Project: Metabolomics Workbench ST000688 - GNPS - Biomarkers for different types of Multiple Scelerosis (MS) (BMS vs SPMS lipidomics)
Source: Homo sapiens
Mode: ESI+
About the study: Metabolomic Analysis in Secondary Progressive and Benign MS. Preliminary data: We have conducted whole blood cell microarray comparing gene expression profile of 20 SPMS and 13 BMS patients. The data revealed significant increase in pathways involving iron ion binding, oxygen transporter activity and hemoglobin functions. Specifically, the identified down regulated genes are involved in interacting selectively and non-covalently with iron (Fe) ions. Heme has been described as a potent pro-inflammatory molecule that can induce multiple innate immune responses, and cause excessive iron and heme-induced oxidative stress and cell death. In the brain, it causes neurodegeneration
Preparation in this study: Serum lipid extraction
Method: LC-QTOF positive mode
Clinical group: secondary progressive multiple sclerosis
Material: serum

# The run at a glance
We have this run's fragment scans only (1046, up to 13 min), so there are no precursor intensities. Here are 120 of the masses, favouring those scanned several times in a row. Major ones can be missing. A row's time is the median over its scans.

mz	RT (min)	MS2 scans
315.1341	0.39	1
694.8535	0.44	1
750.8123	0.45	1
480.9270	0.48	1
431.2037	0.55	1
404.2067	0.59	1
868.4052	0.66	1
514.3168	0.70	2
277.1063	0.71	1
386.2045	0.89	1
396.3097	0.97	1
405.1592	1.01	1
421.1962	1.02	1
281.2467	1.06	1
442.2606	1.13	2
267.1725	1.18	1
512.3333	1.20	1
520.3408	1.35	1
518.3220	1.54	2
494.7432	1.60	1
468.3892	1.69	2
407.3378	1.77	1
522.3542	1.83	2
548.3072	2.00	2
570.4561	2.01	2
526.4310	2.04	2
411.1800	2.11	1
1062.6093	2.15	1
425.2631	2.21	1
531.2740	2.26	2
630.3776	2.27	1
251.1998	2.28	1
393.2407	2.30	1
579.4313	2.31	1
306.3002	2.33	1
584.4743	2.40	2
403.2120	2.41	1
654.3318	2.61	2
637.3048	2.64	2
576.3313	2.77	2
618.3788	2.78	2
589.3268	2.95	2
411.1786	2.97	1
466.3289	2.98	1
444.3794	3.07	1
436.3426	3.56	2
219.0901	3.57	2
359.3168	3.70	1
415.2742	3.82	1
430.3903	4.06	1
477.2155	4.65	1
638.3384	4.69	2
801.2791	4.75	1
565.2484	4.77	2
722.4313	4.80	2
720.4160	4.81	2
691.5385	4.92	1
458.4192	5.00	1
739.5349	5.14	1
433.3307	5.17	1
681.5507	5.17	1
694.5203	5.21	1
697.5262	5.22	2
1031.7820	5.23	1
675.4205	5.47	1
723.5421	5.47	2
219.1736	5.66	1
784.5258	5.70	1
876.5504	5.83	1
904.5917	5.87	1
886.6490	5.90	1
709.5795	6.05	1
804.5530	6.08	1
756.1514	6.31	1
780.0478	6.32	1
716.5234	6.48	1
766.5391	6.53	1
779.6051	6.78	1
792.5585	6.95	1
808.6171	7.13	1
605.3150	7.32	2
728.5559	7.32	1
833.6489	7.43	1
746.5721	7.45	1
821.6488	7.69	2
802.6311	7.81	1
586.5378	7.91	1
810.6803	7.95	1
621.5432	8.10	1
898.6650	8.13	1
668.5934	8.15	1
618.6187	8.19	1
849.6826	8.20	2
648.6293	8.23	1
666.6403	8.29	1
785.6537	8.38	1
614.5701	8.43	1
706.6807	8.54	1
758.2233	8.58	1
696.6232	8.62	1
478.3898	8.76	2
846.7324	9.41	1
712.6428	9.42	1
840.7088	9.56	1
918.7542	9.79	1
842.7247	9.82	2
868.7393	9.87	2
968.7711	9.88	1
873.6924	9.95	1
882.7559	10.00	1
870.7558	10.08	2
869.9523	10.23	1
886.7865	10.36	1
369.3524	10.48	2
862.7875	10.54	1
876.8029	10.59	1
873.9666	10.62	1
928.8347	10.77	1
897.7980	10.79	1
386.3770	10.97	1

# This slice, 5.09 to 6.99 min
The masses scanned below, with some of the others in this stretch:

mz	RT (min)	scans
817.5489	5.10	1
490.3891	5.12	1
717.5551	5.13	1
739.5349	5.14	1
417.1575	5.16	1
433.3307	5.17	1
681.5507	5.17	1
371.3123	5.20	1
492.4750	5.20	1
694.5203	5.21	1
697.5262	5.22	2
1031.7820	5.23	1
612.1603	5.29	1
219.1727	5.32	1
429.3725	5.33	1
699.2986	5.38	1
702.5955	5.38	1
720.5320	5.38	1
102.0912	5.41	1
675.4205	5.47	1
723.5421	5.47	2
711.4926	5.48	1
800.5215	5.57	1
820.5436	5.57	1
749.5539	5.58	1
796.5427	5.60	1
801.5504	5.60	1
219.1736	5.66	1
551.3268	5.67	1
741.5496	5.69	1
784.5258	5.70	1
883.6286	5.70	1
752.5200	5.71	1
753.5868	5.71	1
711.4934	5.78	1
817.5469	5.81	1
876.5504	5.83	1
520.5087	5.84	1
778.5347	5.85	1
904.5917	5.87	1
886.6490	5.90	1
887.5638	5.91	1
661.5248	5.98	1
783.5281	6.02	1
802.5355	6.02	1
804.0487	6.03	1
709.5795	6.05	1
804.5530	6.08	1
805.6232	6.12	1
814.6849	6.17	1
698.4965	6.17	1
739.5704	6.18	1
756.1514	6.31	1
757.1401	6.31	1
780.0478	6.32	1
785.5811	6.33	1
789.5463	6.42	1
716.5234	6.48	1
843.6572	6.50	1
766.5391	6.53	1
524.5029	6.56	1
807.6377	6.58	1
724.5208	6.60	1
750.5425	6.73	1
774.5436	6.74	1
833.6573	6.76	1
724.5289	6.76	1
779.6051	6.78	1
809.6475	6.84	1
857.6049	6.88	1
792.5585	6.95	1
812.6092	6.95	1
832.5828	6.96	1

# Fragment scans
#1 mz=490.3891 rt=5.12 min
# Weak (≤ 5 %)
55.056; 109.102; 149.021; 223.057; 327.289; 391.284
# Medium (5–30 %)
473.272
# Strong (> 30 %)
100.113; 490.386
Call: Likely formula C30H51NO4 ([M+H]+, ion C30H52NO4+). (p = 0.83).
Fragment ions: 490.386 C30H52NO4+ (precursor); 100.113 C6H14N+

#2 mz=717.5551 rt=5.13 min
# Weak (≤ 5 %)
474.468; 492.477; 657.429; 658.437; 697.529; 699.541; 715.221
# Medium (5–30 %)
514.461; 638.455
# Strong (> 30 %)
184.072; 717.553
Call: Tentative composition C39H78N2O7P+. (p = 0.66).
Fragment ions: 717.553 C39H78N2O7P+ (precursor); 699.541 C39H76N2O6P+ (H2O lost); 492.477 C32H62NO2+; 474.468 C32H60NO+; 184.072 C5H15NO4P+

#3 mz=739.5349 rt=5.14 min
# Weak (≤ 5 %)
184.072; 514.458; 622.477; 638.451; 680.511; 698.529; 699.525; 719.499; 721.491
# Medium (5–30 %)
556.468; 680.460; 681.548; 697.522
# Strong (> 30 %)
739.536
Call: Probably SM 34:2;O3, C39H77N2O7P, as [M+Na]+. (p = 0.78).
Fragment ions: 739.536 C39H77N2NaO7P+ (precursor); 697.522 C37H75N2NaO6P+ (C2H2O lost); 680.460 C36H68NNaO7P+ (C3H9N lost)

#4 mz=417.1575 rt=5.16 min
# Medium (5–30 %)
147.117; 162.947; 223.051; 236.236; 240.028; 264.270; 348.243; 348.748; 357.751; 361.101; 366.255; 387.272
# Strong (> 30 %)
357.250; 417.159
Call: Tentative composition C19H31O6P2+. Some main peaks are unassigned, so the spectrum may be mixed.

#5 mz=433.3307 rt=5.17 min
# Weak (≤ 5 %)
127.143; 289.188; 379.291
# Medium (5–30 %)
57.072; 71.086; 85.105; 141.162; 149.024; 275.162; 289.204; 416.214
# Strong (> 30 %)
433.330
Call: Tentative composition C27H45O4+. The call may need more than this one scan. (p = 0.81).
Chance of each structure for C27H44O4 [M+H]+: 2-O-decyl 1-O-nonyl benzene-1,2-dicarboxylate, CCCCCCCCCCOC(=O)c1ccccc1C(=O)OCCCCCCCCC, p=19%; CC(C)CCCCCCCOC(=O)c1ccccc1C(=O)OCCCCCCC(C)C, p=11%; not listed, p=70%
Fragment ions: 433.330 C27H45O4+ (precursor); 275.162 C17H23O3+; 149.024 C8H5O3+; 141.162 C10H21+; 71.086 C5H11+

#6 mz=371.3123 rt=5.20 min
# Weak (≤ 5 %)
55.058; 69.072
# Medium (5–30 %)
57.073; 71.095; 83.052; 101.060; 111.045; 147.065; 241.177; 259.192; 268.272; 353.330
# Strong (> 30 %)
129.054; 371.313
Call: Composition C22H43O4+; not identified further. A better scan would help confirm this. (p = 0.91).
Fragment ions: 371.313 C22H43O4+ (precursor); 259.192 C14H27O4+; 147.065 C6H11O4+; 129.054 C6H9O3+; 111.045 C6H7O2+; 101.060 C5H9O2+

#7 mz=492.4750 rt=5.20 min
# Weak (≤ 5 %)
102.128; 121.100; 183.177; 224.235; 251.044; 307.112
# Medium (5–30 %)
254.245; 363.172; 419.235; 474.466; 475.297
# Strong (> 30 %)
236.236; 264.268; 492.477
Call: Composition C32H62NO2+; not identified further. (p = 0.90). Likely class: Sphingolipids. A better scan would help confirm this.
Fragment ions: 492.477 C32H62NO2+ (precursor); 474.466 C32H60NO+ (H2O lost); 264.268 C18H34N+; 236.236 C16H30N+; 102.128 C6H16N+

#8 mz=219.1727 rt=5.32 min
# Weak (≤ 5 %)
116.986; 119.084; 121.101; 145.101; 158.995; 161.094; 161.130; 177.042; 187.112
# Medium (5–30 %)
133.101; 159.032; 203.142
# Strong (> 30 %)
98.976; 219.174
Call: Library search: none. Formula: undetermined. Small ions: 145.101 C11H13+, 133.101 C10H13+.

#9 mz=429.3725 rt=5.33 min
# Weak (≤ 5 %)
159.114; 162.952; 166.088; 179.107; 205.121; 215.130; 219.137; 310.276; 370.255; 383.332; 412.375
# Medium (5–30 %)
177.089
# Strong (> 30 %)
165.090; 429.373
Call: Tentative composition C29H49O2+. (p = 0.84).
Fragment ions: 429.373 C29H49O2+ (precursor); 383.332 C27H43O+ (C2H6O lost); 205.121 C13H17O2+; 179.107 C11H15O2+; 165.090 C10H13O2+

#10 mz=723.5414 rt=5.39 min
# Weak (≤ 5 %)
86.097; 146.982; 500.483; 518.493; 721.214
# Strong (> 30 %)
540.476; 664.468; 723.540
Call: Tentatively the lipid SM 34:2;O2 (C39H77N2O6P, [M+Na]+). (p = 0.55).
Fragment ions: 723.540 C39H77N2NaO6P+ (precursor); 664.468 C36H68NNaO6P+ (C3H9N lost)

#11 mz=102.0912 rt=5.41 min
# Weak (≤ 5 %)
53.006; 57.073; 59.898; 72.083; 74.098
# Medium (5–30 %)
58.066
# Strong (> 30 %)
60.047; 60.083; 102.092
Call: Tentative composition C5H12NO+.

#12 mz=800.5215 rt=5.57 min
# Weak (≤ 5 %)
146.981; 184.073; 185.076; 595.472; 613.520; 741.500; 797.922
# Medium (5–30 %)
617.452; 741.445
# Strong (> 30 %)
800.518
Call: Tentatively the lipid PC 36:6 (C44H76NO8P, [M+Na]+). (p = 0.60).
Fragment ions: 800.518 C44H76NNaO8P+ (precursor); 741.445 C41H67NaO8P+ (C3H9N lost); 146.981 C2H5NaO4P+

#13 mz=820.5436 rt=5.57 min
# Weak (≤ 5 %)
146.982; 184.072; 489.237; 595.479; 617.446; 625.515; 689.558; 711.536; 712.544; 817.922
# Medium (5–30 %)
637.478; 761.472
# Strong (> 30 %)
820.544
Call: Likely formula C44H80NO9P ([M+Na]+, ion C44H80NNaO9P+). (p = 0.84). Likely class: Glycerophospholipids. A better scan would help confirm this.
Fragment ions: 820.544 C44H80NNaO9P+ (precursor); 761.472 C41H71NaO9P+ (C3H9N lost); 489.237 C25H39NaO6P+

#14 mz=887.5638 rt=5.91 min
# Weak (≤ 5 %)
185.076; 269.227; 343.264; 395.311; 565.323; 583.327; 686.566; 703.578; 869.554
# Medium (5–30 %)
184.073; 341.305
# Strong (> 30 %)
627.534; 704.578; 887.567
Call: Tentatively the lipid PI 38:4 (C47H83O13P, [M+H]+). (p = 0.58).
Fragment ions: 887.567 C47H84O13P+ (precursor); 627.534 C41H71O4+; 341.305 C21H41O3+

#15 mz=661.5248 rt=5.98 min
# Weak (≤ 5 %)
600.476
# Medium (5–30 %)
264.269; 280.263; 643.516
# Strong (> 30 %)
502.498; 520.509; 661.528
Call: Probably PE-Cer 34:1;O2, C36H73N2O6P, as [M+H]+. (p = 0.73).
Fragment ions: 661.528 C36H74N2O6P+ (precursor); 643.516 C36H72N2O5P+ (H2O lost); 520.509 C34H66NO2+; 502.498 C34H64NO+; 280.263 C18H34NO+; 264.269 C18H34N+

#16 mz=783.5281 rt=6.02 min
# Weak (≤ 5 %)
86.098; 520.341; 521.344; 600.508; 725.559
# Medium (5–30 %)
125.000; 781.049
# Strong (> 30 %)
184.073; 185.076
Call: Probably PC 34:6;O, C42H72NO9P, as [M+NH4]+. (p = 0.74).
Fragment ions: 184.073 C5H15NO4P+; 125.000 C2H6O4P+

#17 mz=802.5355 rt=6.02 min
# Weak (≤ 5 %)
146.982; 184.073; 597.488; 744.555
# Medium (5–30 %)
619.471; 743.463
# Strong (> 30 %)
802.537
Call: Probably PC 36:5, C44H78NO8P, as [M+Na]+. (p = 0.86).
Fragment ions: 802.537 C44H78NNaO8P+ (precursor); 743.463 C41H69NaO8P+ (C3H9N lost); 146.982 C2H5NaO4P+

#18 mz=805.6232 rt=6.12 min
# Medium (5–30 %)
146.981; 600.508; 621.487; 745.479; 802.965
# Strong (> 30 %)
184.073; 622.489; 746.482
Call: Tentative composition C47H86N2O6P+. A better scan would help confirm this.

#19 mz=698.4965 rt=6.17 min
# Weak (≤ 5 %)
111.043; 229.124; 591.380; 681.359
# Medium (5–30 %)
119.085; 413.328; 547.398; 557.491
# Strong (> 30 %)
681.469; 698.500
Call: Tentative composition C42H68NO7+. (p = 0.58).
Chance of each structure for C42H64O7 [M+NH4]+: CCCCCCCCCCCCCCCCCC(=O)OCC(O)C1OC(c2ccc(C)c(C)c2)OC2COC(c3ccc(C)c(C)c3)OC21, p=14%; not listed, p=86%
Fragment ions: 698.500 C42H68NO7+ (precursor); 681.469 C42H65O7+ (NH3 lost); 557.491 C37H65O3+; 547.398 C33H55O6+; 413.328 C24H45O5+; 119.085 C9H11+

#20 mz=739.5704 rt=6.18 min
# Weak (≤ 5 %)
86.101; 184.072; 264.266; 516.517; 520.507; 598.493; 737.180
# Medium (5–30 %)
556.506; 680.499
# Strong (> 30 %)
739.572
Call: Likely formula C40H81N2O6P ([M+Na]+, ion C40H81N2NaO6P+). (p = 0.88). Likely class: Sphingolipids.
Fragment ions: 739.572 C40H81N2NaO6P+ (precursor); 680.499 C37H72NNaO6P+ (C3H9N lost)

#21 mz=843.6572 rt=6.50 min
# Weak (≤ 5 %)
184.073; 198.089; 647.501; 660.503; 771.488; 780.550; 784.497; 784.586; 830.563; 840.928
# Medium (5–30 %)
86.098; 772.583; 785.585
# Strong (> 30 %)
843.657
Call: Tentative composition C45H93N2NaO8P+. The call may need more than this one scan. (p = 0.57).
Fragment ions: 843.657 C45H93N2NaO8P+ (precursor); 784.586 C42H84NNaO8P+ (C3H9N lost); 772.583 C41H84NNaO8P+ (C4H9N lost)

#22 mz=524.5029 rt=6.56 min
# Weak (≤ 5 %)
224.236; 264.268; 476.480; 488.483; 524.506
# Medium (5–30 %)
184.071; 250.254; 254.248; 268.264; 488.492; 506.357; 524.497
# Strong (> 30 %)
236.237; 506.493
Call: Probably Cer 33:1;O2, C33H65NO3, as [M+H]+. (p = 0.79).
Fragment ions: 524.506 C33H66NO3+ (precursor); 506.493 C33H64NO2+ (H2O lost); 268.264 C17H34NO+; 254.248 C16H32NO+; 250.254 C17H32N+; 236.237 C16H30N+

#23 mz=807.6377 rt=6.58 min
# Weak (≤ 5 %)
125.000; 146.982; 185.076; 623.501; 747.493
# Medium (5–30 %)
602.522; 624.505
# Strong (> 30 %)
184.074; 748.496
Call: Tentatively the lipid SM 42:5;O2 (C47H87N2O6P, [M+H]+). (p = 0.69).
Fragment ions: 184.074 C5H15NO4P+

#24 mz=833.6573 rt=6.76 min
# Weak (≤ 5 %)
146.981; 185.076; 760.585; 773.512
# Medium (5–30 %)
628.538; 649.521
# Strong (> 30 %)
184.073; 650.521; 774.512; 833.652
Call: Tentatively the lipid SM 44:6;O2 (C49H89N2O6P, [M+H]+).

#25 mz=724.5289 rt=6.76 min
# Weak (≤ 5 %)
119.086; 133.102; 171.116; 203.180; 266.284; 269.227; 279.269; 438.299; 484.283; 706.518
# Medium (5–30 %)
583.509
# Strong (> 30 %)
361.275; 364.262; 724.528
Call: Tentatively the lipid PE O-36:5 (C41H74NO7P, [M+H]+). (p = 0.59).
Fragment ions: 724.528 C41H75NO7P+ (precursor); 706.518 C41H73NO6P+ (H2O lost); 583.509 C39H67O3+; 484.283 C25H43NO6P+; 361.275 C23H37O3+; 266.284 C18H36N+; 203.180 C15H23+

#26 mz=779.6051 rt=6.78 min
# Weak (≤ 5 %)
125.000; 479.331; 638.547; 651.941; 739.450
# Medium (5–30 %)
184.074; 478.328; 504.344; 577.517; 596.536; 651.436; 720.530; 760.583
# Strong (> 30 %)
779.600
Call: Tentatively the lipid SM 38:2;O2 (C43H85N2O6P, [M+Na]+). This ion alone may not settle the call. (p = 0.65).
Fragment ions: 779.600 C43H85N2NaO6P+ (precursor); 720.530 C40H76NNaO6P+ (C3H9N lost)

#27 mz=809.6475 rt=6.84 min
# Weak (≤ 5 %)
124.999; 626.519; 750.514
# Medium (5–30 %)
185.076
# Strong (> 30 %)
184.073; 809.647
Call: Tentative composition C47H90N2O6P+. A better scan would help confirm this. (p = 0.65).
Fragment ions: 809.647 C47H90N2O6P+ (precursor); 184.073 C5H15NO4P+

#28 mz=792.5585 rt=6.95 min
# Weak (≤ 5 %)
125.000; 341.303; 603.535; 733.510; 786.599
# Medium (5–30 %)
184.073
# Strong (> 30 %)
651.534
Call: Tentative composition C45H79NO8P+. (p = 0.81). Likely class: Glycerophospholipids.
Fragment ions: 651.534 C43H71O4+; 184.073 C5H15NO4P+

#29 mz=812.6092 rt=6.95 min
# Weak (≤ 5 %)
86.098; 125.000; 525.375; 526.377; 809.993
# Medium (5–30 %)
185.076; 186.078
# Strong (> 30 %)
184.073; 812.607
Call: Probably PC 38:4, C46H84NO8P, as [M+H]+. The selected precursor is its M+2 isotope peak. (p = 0.77)

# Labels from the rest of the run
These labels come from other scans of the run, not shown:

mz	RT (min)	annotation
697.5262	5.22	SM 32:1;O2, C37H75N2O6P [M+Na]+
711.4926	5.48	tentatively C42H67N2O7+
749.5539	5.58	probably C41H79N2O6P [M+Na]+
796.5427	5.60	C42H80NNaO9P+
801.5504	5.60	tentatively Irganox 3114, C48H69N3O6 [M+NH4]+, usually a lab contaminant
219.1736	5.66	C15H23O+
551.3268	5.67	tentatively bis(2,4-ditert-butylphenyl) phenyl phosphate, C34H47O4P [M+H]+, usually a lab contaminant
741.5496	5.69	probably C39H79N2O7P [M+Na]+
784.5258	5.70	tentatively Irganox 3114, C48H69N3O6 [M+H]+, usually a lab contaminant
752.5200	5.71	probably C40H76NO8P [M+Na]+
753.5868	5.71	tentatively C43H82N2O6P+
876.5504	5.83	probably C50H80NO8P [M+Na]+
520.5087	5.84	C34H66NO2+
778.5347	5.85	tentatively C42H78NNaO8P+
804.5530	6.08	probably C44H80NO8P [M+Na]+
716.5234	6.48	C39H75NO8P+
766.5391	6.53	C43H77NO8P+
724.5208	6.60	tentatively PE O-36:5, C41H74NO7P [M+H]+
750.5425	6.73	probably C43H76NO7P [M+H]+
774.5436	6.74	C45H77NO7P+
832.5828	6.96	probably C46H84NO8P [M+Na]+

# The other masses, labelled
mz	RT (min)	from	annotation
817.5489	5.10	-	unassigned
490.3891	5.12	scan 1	probably C30H51NO4 [M+H]+
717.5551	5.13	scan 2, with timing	probably [M+H]+ of the molecule that gives 739.5349 (likely SM 34:2;O3)
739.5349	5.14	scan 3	likely SM 34:2;O3, C39H77N2O7P [M+Na]+
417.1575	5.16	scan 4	tentatively C19H31O6P2+ (the spectrum may be mixed)
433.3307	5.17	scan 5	tentatively C27H45O4+
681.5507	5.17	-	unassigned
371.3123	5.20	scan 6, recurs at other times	probably C22H43O4+ (perhaps background, or a peak's tail)
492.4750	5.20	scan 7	probably C32H62NO2+
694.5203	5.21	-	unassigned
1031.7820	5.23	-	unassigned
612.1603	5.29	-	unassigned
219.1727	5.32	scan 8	unassigned
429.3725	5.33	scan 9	tentatively C29H49O2+
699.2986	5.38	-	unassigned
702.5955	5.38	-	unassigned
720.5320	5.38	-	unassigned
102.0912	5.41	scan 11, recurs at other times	tentatively C5H12NO+ (perhaps background, or a peak's tail)
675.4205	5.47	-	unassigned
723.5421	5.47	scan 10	tentatively SM 34:2;O2, C39H77N2O6P [M+Na]+
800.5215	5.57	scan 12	tentatively PC 36:6, C44H76NO8P [M+Na]+
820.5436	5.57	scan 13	probably C44H80NO9P [M+Na]+
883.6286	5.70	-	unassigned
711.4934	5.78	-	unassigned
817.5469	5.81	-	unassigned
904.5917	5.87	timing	probably [M+NH4]+ of the molecule that gives 887.5638 (tentatively PI 38:4)
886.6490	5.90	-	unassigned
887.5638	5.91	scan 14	tentatively PI 38:4, C47H83O13P [M+H]+
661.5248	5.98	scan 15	likely PE-Cer 34:1;O2, C36H73N2O6P [M+H]+
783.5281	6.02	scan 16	likely PC 34:6;O, C42H72NO9P [M+NH4]+
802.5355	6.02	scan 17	likely PC 36:5, C44H78NO8P [M+Na]+
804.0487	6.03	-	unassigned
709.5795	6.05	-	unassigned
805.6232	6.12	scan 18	tentatively C47H86N2O6P+
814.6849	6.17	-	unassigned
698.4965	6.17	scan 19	tentatively C42H68NO7+
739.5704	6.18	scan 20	probably C40H81N2O6P [M+Na]+
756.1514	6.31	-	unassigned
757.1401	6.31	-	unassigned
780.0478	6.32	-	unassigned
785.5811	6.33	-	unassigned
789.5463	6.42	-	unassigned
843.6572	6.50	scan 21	tentatively C45H93N2NaO8P+
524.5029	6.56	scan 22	likely Cer 33:1;O2, C33H65NO3 [M+H]+
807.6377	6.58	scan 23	tentatively SM 42:5;O2, C47H87N2O6P [M+H]+
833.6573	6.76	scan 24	tentatively SM 44:6;O2, C49H89N2O6P [M+H]+
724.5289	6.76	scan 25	tentatively PE O-36:5, C41H74NO7P [M+H]+
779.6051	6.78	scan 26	tentatively SM 38:2;O2, C43H85N2O6P [M+Na]+
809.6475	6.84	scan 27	tentatively C47H90N2O6P+
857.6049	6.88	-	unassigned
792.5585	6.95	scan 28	tentatively C45H79NO8P+
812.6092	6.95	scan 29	perhaps an isotope peak of C46H85NO8P+

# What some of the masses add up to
- At 5.14 min, 2 masses probably come from one molecule, likely SM 34:2;O3 (C39H77N2O7P): 739.5349 [M+Na]+ and 717.5551 [M+H]+.
- At 5.91 min, 2 masses probably come from one molecule, tentatively PI 38:4 (C47H83O13P): 887.5638 [M+H]+ and 904.5917 [M+NH4]+.